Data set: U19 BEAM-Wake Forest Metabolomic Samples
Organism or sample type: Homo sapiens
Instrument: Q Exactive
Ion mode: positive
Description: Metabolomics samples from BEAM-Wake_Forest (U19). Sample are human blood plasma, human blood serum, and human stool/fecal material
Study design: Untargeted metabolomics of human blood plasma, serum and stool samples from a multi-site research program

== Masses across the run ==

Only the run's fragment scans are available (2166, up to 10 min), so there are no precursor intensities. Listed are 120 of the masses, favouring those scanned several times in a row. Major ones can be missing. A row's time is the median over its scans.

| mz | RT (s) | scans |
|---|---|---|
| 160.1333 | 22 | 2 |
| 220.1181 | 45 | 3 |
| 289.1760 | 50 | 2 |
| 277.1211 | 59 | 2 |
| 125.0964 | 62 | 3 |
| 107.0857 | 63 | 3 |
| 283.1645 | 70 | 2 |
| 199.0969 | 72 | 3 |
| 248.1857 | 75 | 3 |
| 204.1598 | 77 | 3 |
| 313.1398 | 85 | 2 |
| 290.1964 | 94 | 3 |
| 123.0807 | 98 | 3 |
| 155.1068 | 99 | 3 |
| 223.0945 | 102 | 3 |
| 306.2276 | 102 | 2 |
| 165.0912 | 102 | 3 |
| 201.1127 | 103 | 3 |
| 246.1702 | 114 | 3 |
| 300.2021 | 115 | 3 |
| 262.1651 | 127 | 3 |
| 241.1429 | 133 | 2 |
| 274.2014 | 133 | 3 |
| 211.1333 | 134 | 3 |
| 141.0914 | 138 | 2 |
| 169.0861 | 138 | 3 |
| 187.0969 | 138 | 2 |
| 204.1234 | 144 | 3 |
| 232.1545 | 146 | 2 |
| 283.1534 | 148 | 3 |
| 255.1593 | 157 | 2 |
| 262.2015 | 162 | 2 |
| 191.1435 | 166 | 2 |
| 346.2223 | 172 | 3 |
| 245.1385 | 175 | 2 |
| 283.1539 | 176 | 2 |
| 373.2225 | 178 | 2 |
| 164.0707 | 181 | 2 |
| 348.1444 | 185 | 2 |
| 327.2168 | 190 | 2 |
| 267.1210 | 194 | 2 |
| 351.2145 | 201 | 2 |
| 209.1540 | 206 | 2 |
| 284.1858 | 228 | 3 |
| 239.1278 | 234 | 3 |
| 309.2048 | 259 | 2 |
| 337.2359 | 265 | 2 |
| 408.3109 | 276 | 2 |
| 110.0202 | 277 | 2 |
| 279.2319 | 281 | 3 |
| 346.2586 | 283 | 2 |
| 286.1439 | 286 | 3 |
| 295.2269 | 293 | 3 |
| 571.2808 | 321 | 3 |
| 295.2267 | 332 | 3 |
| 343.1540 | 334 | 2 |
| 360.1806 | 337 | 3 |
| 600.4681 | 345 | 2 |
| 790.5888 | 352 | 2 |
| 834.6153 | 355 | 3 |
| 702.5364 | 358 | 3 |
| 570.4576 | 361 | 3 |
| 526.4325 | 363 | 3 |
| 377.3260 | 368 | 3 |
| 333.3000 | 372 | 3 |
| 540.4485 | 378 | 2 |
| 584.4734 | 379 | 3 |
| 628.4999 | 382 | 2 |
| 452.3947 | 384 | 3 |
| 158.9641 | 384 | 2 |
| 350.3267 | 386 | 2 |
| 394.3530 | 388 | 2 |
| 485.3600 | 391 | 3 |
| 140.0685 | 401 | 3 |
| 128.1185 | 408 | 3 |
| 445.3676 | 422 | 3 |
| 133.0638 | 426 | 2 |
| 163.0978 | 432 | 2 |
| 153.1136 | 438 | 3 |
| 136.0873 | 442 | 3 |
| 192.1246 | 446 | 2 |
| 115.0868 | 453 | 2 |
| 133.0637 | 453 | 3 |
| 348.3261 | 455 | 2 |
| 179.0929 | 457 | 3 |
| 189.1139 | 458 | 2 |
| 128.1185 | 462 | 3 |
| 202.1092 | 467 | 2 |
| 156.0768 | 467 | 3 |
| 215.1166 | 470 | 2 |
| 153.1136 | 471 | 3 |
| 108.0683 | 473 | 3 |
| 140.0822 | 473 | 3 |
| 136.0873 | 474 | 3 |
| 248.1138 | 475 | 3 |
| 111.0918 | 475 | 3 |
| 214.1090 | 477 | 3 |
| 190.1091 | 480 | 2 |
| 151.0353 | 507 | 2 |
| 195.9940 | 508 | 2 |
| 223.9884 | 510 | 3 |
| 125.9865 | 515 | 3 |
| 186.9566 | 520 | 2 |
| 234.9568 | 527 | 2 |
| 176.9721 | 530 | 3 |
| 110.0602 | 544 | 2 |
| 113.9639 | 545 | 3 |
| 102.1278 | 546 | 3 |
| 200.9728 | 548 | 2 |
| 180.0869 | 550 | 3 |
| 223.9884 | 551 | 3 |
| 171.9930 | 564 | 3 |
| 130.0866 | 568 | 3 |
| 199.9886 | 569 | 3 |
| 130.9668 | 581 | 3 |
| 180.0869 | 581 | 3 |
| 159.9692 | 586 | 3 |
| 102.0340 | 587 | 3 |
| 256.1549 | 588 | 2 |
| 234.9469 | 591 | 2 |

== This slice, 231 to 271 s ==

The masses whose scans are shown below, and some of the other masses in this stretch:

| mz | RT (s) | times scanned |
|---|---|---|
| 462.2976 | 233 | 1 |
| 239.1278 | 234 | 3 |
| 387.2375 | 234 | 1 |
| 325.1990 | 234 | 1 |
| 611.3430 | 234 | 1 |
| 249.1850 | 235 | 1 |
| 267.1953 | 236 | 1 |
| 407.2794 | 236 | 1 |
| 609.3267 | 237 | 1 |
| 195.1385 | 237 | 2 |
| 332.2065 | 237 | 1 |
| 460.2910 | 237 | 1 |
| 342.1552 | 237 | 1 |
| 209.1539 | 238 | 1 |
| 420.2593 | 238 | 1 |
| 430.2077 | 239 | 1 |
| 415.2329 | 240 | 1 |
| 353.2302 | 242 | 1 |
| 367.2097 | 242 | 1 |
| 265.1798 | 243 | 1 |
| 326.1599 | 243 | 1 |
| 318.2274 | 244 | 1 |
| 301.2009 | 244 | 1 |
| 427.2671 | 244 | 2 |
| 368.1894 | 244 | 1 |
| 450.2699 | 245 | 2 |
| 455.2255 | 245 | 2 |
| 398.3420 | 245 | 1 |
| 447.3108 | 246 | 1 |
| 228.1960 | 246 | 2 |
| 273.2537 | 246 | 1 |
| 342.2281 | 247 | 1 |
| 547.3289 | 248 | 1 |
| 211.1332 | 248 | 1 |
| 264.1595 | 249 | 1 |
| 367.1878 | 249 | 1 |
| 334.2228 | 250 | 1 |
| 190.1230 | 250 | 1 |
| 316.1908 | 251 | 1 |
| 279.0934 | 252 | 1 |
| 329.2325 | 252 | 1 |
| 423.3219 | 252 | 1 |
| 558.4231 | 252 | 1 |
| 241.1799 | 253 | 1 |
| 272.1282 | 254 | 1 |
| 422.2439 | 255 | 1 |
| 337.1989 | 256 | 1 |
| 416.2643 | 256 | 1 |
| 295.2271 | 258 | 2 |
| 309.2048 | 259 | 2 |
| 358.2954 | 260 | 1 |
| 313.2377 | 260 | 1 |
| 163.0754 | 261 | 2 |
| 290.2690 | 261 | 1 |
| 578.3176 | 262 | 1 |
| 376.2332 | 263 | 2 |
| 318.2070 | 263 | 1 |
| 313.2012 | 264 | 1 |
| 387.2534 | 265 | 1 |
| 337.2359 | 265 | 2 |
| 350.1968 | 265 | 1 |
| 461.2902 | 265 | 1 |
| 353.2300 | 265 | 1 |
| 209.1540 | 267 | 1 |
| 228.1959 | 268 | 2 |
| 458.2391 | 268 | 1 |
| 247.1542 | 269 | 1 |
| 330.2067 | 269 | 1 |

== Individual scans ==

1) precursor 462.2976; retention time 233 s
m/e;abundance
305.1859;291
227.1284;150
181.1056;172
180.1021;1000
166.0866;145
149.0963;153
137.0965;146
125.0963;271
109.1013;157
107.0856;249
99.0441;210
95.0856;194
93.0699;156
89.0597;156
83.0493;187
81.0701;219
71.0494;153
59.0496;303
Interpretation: Formula candidates: C23H45NO6P+ 0.54. The first would be C23H44NO6P as [M+H]+. Under C23H45NO6P+: assigned product ions: 180.1021 C10H14NO2+, 166.0866 C9H12NO2+, 149.0963 C10H13O+, 137.0965 C9H13O+, 125.0963 C8H13O+, 109.1013 C8H13+, 107.0856 C8H11+, 99.0441 C5H7O2+, 95.0856 C7H11+, 93.0699 C7H9+, 83.0493 C5H7O+, 81.0701 C6H9+, 71.0494 C4H7O+, 59.0496 C3H7O+.

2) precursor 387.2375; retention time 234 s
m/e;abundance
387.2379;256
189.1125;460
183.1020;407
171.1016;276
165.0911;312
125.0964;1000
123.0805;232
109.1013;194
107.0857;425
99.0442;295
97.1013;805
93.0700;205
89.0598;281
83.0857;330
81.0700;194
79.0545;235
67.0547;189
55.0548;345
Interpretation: The ion is C20H35O7+.
Peaks: 387.2379 precursor | 189.1125 C9H17O4+ | 183.1020 C10H15O3+ | 171.1016 C9H15O3+ | 165.0911 C10H13O2+ | 125.0964 C8H13O+ | 123.0805 C8H11O+ | 109.1013 C8H13+ | 107.0857 C8H11+ | 99.0442 C5H7O2+ | 97.1013 C7H13+ | 93.0700 C7H9+ | 89.0598 C4H9O2+ | 83.0857 C6H11+ | 81.0700 C6H9+ | 79.0545 C6H7+ | 67.0547 C5H7+ | 55.0548 C4H7+

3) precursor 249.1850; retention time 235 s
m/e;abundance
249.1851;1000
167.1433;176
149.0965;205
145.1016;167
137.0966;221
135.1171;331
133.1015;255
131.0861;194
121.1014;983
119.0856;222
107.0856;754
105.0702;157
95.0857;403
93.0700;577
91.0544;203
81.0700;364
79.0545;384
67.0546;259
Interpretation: The ion is best explained as C16H25O2+.
Peaks: 249.1851 precursor | 167.1433 C11H19O+ loss of C5H6O | 149.0965 C10H13O+ | 145.1016 C11H13+ | 137.0966 C9H13O+ | 135.1171 C10H15+ | 133.1015 C10H13+ | 131.0861 C10H11+ | 121.1014 C9H13+ | 119.0856 C9H11+ | 107.0856 C8H11+ | 105.0702 C8H9+ | 95.0857 C7H11+ | 93.0700 C7H9+ | 91.0544 C7H7+ | 81.0700 C6H9+ | 79.0545 C6H7+ | 67.0546 C5H7+

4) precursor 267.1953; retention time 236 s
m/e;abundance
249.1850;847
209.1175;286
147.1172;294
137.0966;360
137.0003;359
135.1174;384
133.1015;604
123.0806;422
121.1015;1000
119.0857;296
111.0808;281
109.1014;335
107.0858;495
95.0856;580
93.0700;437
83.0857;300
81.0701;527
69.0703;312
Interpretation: The ion is C16H27O3+.
Peaks: 249.1850 C16H25O2+ loss of H2O | 209.1175 C12H17O3+ loss of C4H10 | 147.1172 C11H15+ | 137.0966 C9H13O+ | 135.1174 C10H15+ | 133.1015 C10H13+ | 123.0806 C8H11O+ | 121.1015 C9H13+ | 119.0857 C9H11+ | 111.0808 C7H11O+ | 109.1014 C8H13+ | 107.0858 C8H11+ | 95.0856 C7H11+ | 93.0700 C7H9+ | 83.0857 C6H11+ | 81.0701 C6H9+ | 69.0703 C5H9+

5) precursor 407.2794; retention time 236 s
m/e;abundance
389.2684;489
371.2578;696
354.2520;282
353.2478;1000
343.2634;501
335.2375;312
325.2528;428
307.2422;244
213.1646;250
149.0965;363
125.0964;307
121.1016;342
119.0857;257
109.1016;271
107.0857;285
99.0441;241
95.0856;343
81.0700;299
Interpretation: The ion is C24H39O5+.
Peaks: 389.2684 C24H37O4+ loss of H2O | 371.2578 C24H35O3+ loss of 2 H2O | 353.2478 C24H33O2+ loss of 3 H2O | 343.2634 C23H35O2+ loss of CH2O2 + H2O | 335.2375 C24H31O+ | 325.2528 C23H33O+ | 307.2422 C23H31+ | 213.1646 C16H21+ | 149.0965 C10H13O+ | 125.0964 C8H13O+ | 121.1016 C9H13+ | 119.0857 C9H11+ | 109.1016 C8H13+ | 107.0857 C8H11+ | 99.0441 C5H7O2+ | 95.0856 C7H11+ | 81.0700 C6H9+

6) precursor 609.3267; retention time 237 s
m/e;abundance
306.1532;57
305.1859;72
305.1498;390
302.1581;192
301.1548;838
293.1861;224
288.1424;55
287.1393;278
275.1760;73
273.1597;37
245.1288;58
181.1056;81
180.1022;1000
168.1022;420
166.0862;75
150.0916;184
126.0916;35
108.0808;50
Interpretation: The ion is C33H45N4O7+. Class: Tetrapyrroles and derivatives.
Peaks: 305.1859 C17H25N2O3+ | 305.1498 C16H21N2O4+ | 301.1548 C17H21N2O3+ | 293.1861 C16H25N2O3+ | 287.1393 C16H19N2O3+ | 275.1760 C16H23N2O2+ | 245.1288 C14H17N2O2+ | 180.1022 C10H14NO2+ | 168.1022 C9H14NO2+ | 166.0862 C9H12NO2+ | 150.0916 C9H12NO+ | 108.0808 C7H10N+

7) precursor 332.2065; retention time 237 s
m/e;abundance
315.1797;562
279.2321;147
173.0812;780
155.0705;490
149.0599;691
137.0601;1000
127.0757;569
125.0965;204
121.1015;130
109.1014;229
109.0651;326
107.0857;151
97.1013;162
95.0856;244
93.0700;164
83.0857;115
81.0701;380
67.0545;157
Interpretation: The ion is C16H30NO6+.
Peaks: 315.1797 C16H27O6+ loss of NH3 | 173.0812 C8H13O4+ | 155.0705 C8H11O3+ | 149.0599 C9H9O2+ | 137.0601 C8H9O2+ | 127.0757 C7H11O2+ | 125.0965 C8H13O+ | 121.1015 C9H13+ | 109.1014 C8H13+ | 109.0651 C7H9O+ | 107.0857 C8H11+ | 97.1013 C7H13+ | 95.0856 C7H11+ | 93.0700 C7H9+ | 83.0857 C6H11+ | 81.0701 C6H9+ | 67.0545 C5H7+

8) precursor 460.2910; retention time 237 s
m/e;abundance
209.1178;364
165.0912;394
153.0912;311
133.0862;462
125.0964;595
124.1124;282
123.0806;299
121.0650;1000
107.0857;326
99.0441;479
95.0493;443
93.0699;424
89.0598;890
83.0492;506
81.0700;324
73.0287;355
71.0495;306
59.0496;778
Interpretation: The ion is C23H42NO8+.
Peaks: 209.1178 C12H17O3+ | 165.0912 C10H13O2+ | 153.0912 C9H13O2+ | 133.0862 C6H13O3+ | 125.0964 C8H13O+ | 123.0806 C8H11O+ | 121.0650 C8H9O+ | 107.0857 C8H11+ | 99.0441 C5H7O2+ | 95.0493 C6H7O+ | 93.0699 C7H9+ | 89.0598 C4H9O2+ | 83.0492 C5H7O+ | 81.0700 C6H9+ | 73.0287 C3H5O2+ | 71.0495 C4H7O+ | 59.0496 C3H7O+

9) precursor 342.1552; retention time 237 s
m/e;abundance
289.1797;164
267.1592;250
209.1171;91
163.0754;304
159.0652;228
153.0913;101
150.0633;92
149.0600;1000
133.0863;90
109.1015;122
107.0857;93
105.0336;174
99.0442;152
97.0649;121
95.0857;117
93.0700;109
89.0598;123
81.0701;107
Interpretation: Ion C16H24NO7+, likely [M+NH4]+ of C16H20O7; structure open. Class: Benzene and substituted derivatives.
Peaks: 267.1592 C15H23O4+ loss of CHNO3 | 209.1171 C12H17O3+ | 163.0754 C10H11O2+ | 159.0652 C7H11O4+ | 153.0913 C9H13O2+ | 149.0600 C9H9O2+ | 133.0863 C6H13O3+ | 109.1015 C8H13+ | 107.0857 C8H11+ | 105.0336 C7H5O+ | 99.0442 C5H7O2+ | 97.0649 C6H9O+ | 95.0857 C7H11+ | 93.0700 C7H9+ | 89.0598 C4H9O2+ | 81.0701 C6H9+

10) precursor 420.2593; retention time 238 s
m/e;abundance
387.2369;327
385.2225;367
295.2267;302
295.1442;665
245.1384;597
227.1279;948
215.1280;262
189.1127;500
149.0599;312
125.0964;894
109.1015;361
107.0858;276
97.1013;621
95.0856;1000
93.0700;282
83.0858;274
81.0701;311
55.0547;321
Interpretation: The ion is C20H38NO8+.
Peaks: 385.2225 C20H33O7+ loss of H2O + NH3 | 295.2267 C18H31O3+ | 245.1384 C12H21O5+ | 227.1279 C12H19O4+ | 215.1280 C11H19O4+ | 189.1127 C9H17O4+ | 149.0599 C9H9O2+ | 125.0964 C8H13O+ | 109.1015 C8H13+ | 107.0858 C8H11+ | 97.1013 C7H13+ | 95.0856 C7H11+ | 93.0700 C7H9+ | 83.0858 C6H11+ | 81.0701 C6H9+ | 55.0547 C4H7+

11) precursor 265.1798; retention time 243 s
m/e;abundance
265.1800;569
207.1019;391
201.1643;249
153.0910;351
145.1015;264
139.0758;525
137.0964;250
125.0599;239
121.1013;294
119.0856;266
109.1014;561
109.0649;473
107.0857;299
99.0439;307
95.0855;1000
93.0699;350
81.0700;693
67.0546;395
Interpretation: The ion is C16H25O3+. Possibly formed in the source.
Peaks: 265.1800 precursor | 207.1019 C12H15O3+ loss of C4H10 | 201.1643 C15H21+ loss of CH2O2 + H2O | 153.0910 C9H13O2+ | 145.1015 C11H13+ | 139.0758 C8H11O2+ | 137.0964 C9H13O+ | 125.0599 C7H9O2+ | 121.1013 C9H13+ | 119.0856 C9H11+ | 109.1014 C8H13+ | 109.0649 C7H9O+ | 107.0857 C8H11+ | 99.0439 C5H7O2+ | 95.0855 C7H11+ | 93.0699 C7H9+ | 81.0700 C6H9+ | 67.0546 C5H7+

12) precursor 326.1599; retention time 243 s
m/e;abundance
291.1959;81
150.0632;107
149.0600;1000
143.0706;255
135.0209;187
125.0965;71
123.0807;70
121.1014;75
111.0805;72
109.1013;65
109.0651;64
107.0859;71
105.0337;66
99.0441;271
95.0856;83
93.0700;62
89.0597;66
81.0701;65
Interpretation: Ion C16H24NO6+, likely [M+NH4]+ of C16H20O6; structure open. Class: Benzene and substituted derivatives.
Candidates for C16H20O6 [M+NH4]+, with the chance of each: CC(=O)CCC(=O)OCCOCCOC(=O)c1ccccc1 (in silico) (0.14) | not listed (0.86)
Peaks: 149.0600 C9H9O2+ | 143.0706 C7H11O3+ | 125.0965 C8H13O+ | 123.0807 C8H11O+ | 121.1014 C9H13+ | 111.0805 C7H11O+ | 109.1013 C8H13+ | 109.0651 C7H9O+ | 107.0859 C8H11+ | 105.0337 C7H5O+ | 99.0441 C5H7O2+ | 95.0856 C7H11+ | 93.0700 C7H9+ | 89.0597 C4H9O2+ | 81.0701 C6H9+

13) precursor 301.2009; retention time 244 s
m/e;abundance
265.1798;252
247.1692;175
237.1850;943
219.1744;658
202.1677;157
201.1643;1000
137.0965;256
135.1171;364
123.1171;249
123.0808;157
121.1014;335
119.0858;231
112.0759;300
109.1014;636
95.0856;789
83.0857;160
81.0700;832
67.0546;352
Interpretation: Ion C16H29O5+, likely [M+H]+ of C16H28O5; structure open.
Candidates for C16H28O5 [M+H]+, with the chance of each: O=C(O)CCCCCCCC(=O)CCCCCCC(=O)O (in silico) (0.11) | not listed (0.89)
Peaks: 265.1798 C16H25O3+ loss of 2 H2O | 247.1692 C16H23O2+ loss of 3 H2O | 237.1850 C15H25O2+ loss of CH2O2 + H2O | 219.1744 C15H23O+ | 201.1643 C15H21+ | 137.0965 C9H13O+ | 135.1171 C10H15+ | 123.1171 C9H15+ | 123.0808 C8H11O+ | 121.1014 C9H13+ | 119.0858 C9H11+ | 109.1014 C8H13+ | 95.0856 C7H11+ | 83.0857 C6H11+ | 81.0700 C6H9+ | 67.0546 C5H7+

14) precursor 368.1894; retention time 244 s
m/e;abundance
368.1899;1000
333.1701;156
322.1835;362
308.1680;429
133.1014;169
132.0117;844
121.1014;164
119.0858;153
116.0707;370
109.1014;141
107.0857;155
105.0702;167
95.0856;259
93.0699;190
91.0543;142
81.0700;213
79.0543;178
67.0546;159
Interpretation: Ion C19H30NO4S+, likely [M+H]+ of C19H29NO4S; structure open.
Peaks: 368.1899 precursor | 322.1835 C18H28NO2S+ loss of CH2O2 | 308.1680 C17H26NO2S+ loss of C2H4O2 | 133.1014 C10H13+ | 132.0117 C4H6NO2S+ | 121.1014 C9H13+ | 119.0858 C9H11+ | 116.0707 C5H10NO2+ | 109.1014 C8H13+ | 107.0857 C8H11+ | 105.0702 C8H9+ | 95.0856 C7H11+ | 93.0699 C7H9+ | 91.0543 C7H7+ | 81.0700 C6H9+ | 79.0543 C6H7+ | 67.0546 C5H7+

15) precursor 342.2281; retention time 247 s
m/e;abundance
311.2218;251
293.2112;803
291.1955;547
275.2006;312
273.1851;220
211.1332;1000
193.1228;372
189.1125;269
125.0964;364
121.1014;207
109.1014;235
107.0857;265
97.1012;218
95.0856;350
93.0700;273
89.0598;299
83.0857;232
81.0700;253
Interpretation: The ion is C18H32NO5+.
Peaks: 211.1332 C12H19O3+ | 193.1228 C12H17O2+ | 189.1125 C9H17O4+ | 125.0964 C8H13O+ | 121.1014 C9H13+ | 109.1014 C8H13+ | 107.0857 C8H11+ | 97.1012 C7H13+ | 95.0856 C7H11+ | 93.0700 C7H9+ | 83.0857 C6H11+ | 81.0700 C6H9+

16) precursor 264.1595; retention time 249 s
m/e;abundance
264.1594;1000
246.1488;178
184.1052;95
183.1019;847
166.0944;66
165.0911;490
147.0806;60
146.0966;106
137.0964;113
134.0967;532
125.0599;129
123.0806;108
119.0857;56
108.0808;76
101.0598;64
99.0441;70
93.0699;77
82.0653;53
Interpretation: The ion is C15H22NO3+.
Peaks: 264.1594 precursor | 246.1488 C15H20NO2+ loss of H2O | 183.1019 C10H15O3+ loss of C5H7N | 165.0911 C10H13O2+ loss of C5H9NO | 147.0806 C10H11O+ | 146.0966 C10H12N+ | 137.0964 C9H13O+ | 134.0967 C9H12N+ | 125.0599 C7H9O2+ | 123.0806 C8H11O+ | 119.0857 C9H11+ | 108.0808 C7H10N+ | 101.0598 C5H9O2+ | 99.0441 C5H7O2+ | 93.0699 C7H9+ | 82.0653 C5H8N+

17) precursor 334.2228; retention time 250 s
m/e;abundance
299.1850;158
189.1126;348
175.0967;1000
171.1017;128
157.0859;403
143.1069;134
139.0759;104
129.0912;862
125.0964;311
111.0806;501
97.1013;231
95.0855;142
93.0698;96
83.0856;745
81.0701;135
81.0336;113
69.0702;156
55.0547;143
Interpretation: The ion is C16H32NO6+.
Peaks: 299.1850 C16H27O5+ loss of H2O + NH3 | 189.1126 C9H17O4+ | 175.0967 C8H15O4+ | 171.1017 C9H15O3+ | 157.0859 C8H13O3+ | 143.1069 C8H15O2+ | 139.0759 C8H11O2+ | 129.0912 C7H13O2+ | 125.0964 C8H13O+ | 111.0806 C7H11O+ | 97.1013 C7H13+ | 95.0855 C7H11+ | 93.0698 C7H9+ | 83.0856 C6H11+ | 81.0701 C6H9+ | 81.0336 C5H5O+ | 69.0702 C5H9+ | 55.0547 C4H7+

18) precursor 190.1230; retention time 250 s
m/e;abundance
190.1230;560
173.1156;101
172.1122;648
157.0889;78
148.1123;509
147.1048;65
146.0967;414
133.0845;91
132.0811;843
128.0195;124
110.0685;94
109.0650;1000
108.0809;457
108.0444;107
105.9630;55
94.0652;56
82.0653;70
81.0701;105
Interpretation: Ion C12H16NO+, likely [M+H]+ of C12H15NO; structure open.
Peaks: 190.1230 precursor | 172.1122 C12H14N+ loss of H2O | 148.1123 C10H14N+ loss of C2H2O | 146.0967 C10H12N+ loss of C2H4O | 132.0811 C9H10N+ loss of C3H6O | 109.0650 C7H9O+ loss of C5H7N | 108.0809 C7H10N+ loss of C5H6O | 108.0444 C6H6NO+ loss of C6H10 | 94.0652 C6H8N+ loss of C6H8O | 82.0653 C5H8N+ | 81.0701 C6H9+

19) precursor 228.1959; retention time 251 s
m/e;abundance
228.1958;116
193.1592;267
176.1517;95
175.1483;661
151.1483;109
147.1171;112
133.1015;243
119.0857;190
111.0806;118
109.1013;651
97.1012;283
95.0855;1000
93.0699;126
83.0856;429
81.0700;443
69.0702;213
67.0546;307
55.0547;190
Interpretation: The ion is C13H26NO2+. Class: Fatty Acyls.
Peaks: 228.1958 precursor | 193.1592 C13H21O+ loss of H2O + NH3 | 175.1483 C13H19+ loss of 2 H2O + NH3 | 151.1483 C11H19+ loss of C2H7NO2 | 147.1171 C11H15+ | 133.1015 C10H13+ | 119.0857 C9H11+ | 111.0806 C7H11O+ | 109.1013 C8H13+ | 97.1012 C7H13+ | 95.0855 C7H11+ | 93.0699 C7H9+ | 83.0856 C6H11+ | 81.0700 C6H9+ | 69.0702 C5H9+ | 67.0546 C5H7+ | 55.0547 C4H7+

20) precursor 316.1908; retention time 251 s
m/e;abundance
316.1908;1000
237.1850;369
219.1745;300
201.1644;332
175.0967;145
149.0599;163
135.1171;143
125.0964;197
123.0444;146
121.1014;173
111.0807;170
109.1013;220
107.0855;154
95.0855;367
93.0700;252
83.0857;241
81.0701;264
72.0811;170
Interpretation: Best ion formula, uncertain: C19H26NO3+.
Candidates for C19H25NO3 [M+H]+, with the chance of each: solanapyrone L, CC1CCCC2C=CC(C)C(C)(c3cc(O)c(C=N)c(=O)o3)C12 (0.14) | not listed (0.86)
Peaks: 316.1908 precursor | 219.1745 C15H23O+ loss of C4H3NO2 | 201.1644 C15H21+ | 149.0599 C9H9O2+ | 135.1171 C10H15+ | 125.0964 C8H13O+ | 123.0444 C7H7O2+ | 121.1014 C9H13+ | 111.0807 C7H11O+ | 109.1013 C8H13+ | 107.0855 C8H11+ | 95.0855 C7H11+ | 93.0700 C7H9+ | 83.0857 C6H11+ | 81.0701 C6H9+ | 72.0811 C4H10N+

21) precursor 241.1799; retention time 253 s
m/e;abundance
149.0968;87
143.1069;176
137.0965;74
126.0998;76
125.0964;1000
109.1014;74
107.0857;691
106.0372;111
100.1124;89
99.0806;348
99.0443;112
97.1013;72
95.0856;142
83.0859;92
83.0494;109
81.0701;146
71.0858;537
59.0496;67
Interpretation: Ion C14H25O3+, likely [M+H]+ of C14H24O3; structure open.
Peaks: 143.1069 C8H15O2+ loss of C6H10O | 137.0965 C9H13O+ | 125.0964 C8H13O+ | 109.1014 C8H13+ | 107.0857 C8H11+ | 99.0806 C6H11O+ | 99.0443 C5H7O2+ | 97.1013 C7H13+ | 95.0856 C7H11+ | 83.0859 C6H11+ | 83.0494 C5H7O+ | 81.0701 C6H9+ | 71.0858 C5H11+ | 59.0496 C3H7O+

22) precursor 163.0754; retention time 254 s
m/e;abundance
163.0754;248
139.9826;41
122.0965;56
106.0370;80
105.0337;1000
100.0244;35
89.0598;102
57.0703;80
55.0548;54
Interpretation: The ion is C10H11O2+.
Peaks: 163.0754 precursor | 105.0337 C7H5O+ loss of C3H6O | 55.0548 C4H7+

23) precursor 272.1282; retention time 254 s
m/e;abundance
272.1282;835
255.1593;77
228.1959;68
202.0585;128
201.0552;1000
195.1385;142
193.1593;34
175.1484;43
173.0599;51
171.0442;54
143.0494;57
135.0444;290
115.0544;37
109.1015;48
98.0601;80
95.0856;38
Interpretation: Tentative: Piperyline (C16H17NO3, [M+H]+), O=C(C=CC=Cc1ccc2c(c1)OCO2)N1CCCC1, or a close isomer. Compound class: Benzodioxoles.
Peaks: 272.1282 precursor | 201.0552 C12H9O3+ loss of C4H9N | 173.0599 C11H9O2+ loss of C5H9NO | 171.0442 C11H7O2+ | 143.0494 C10H7O+ | 135.0444 C8H7O2+ | 115.0544 C9H7+ | 98.0601 C5H8NO+

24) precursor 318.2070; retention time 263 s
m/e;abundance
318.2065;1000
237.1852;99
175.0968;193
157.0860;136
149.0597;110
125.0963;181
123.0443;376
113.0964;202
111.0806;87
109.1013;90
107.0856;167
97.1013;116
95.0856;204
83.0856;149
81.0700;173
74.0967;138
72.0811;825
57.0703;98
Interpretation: Formula candidates: C19H28NO3+ 0.87. The first would be C19H27NO3 as [M+H]+. Under C19H28NO3+: fragment formulas: 237.1852 C15H25O2+, 157.0860 C8H13O3+, 149.0597 C9H9O2+, 125.0963 C8H13O+, 123.0443 C7H7O2+, 113.0964 C7H13O+, 111.0806 C7H11O+, 109.1013 C8H13+, 107.0856 C8H11+, 97.1013 C7H13+, 95.0856 C7H11+, 83.0856 C6H11+, 81.0700 C6H9+, 74.0967 C4H12N+, 72.0811 C4H10N+, 57.0703 C4H9+.

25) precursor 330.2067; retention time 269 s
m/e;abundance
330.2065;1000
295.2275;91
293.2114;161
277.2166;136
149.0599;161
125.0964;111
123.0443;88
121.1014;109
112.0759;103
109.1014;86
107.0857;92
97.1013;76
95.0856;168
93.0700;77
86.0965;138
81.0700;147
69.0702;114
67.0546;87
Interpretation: Best ion formula, uncertain: C20H28NO3+.
Peaks: 330.2065 precursor | 149.0599 C9H9O2+ | 125.0964 C8H13O+ | 123.0443 C7H7O2+ | 121.1014 C9H13+ | 112.0759 C6H10NO+ | 109.1014 C8H13+ | 107.0857 C8H11+ | 97.1013 C7H13+ | 95.0856 C7H11+ | 93.0700 C7H9+ | 86.0965 C5H12N+ | 81.0700 C6H9+ | 69.0702 C5H9+ | 67.0546 C5H7+

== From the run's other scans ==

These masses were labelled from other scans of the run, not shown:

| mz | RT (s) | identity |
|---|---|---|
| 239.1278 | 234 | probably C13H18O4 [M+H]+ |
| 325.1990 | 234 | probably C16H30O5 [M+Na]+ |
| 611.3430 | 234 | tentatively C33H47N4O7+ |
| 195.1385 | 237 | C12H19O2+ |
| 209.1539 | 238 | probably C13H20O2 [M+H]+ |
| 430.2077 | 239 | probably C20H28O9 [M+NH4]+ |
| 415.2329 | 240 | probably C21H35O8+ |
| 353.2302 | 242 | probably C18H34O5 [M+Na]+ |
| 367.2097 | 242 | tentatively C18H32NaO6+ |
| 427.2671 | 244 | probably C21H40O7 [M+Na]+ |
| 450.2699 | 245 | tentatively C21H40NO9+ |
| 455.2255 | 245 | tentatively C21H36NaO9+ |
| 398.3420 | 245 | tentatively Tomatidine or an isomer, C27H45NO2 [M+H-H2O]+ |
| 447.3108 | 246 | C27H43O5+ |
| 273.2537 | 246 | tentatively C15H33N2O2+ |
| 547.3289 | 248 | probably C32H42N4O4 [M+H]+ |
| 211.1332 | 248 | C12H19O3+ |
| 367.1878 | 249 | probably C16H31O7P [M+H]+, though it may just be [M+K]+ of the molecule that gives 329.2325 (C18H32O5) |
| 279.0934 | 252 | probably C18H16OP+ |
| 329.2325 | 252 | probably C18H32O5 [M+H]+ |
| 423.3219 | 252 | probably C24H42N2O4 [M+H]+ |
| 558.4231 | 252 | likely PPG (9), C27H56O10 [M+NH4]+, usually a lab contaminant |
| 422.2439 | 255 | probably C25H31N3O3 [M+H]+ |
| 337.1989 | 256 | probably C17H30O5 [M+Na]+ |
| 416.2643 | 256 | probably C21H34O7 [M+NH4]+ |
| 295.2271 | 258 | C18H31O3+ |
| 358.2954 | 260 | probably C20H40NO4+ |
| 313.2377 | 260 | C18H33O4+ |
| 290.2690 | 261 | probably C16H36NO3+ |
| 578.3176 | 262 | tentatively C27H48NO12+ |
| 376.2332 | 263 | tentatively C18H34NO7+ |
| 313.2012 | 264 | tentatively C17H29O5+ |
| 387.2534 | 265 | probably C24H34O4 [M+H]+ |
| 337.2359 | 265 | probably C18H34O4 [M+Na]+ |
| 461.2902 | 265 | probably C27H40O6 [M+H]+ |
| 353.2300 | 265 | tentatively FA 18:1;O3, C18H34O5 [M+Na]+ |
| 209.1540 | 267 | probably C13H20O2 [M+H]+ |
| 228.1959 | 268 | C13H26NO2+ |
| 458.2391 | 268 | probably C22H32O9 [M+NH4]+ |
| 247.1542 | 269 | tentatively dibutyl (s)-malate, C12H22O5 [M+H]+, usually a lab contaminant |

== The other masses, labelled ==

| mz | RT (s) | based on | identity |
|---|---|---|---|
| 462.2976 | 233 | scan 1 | no label |
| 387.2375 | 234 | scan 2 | C20H35O7+ |
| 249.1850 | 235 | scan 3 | C16H25O2+ |
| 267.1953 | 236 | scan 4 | C16H27O3+ |
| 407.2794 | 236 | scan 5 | C24H39O5+ |
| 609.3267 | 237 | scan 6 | C33H45N4O7+ |
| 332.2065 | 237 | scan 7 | C16H30NO6+ |
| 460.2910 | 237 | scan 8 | C23H42NO8+ |
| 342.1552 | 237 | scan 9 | probably C16H20O7 [M+NH4]+ |
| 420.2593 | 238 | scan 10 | C20H38NO8+ |
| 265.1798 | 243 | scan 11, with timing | probably [M+H-2H2O]+ of the molecule that gives 301.2009 (C16H28O5) |
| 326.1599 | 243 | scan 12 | probably C16H20O6 [M+NH4]+ |
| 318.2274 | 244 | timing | probably [M+NH4]+ of the molecule that gives 301.2009 (C16H28O5) |
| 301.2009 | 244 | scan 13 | probably C16H28O5 [M+H]+ |
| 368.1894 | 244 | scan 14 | probably C19H29NO4S [M+H]+ |
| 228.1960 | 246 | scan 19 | C13H26NO2+ |
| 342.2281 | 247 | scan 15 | C18H32NO5+ |
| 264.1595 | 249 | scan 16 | C15H22NO3+ |
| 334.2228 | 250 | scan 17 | C16H32NO6+ |
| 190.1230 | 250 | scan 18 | probably C12H15NO [M+H]+ |
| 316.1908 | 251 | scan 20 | tentatively C19H26NO3+ |
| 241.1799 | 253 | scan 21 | probably C14H24O3 [M+H]+ |
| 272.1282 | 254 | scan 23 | tentatively Piperyline or an isomer, C16H17NO3 [M+H]+ |
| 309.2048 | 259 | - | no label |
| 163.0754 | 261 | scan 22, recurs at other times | C10H11O2+ (perhaps background, or a peak's tail) |
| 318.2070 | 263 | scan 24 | no label |
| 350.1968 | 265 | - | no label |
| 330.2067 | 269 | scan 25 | tentatively C20H28NO3+ |

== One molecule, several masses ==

- At 244 s, 3 masses probably come from one molecule, C16H28O5: 301.2009 [M+H]+, 318.2274 [M+NH4]+ and 265.1798 [M+H-2H2O]+.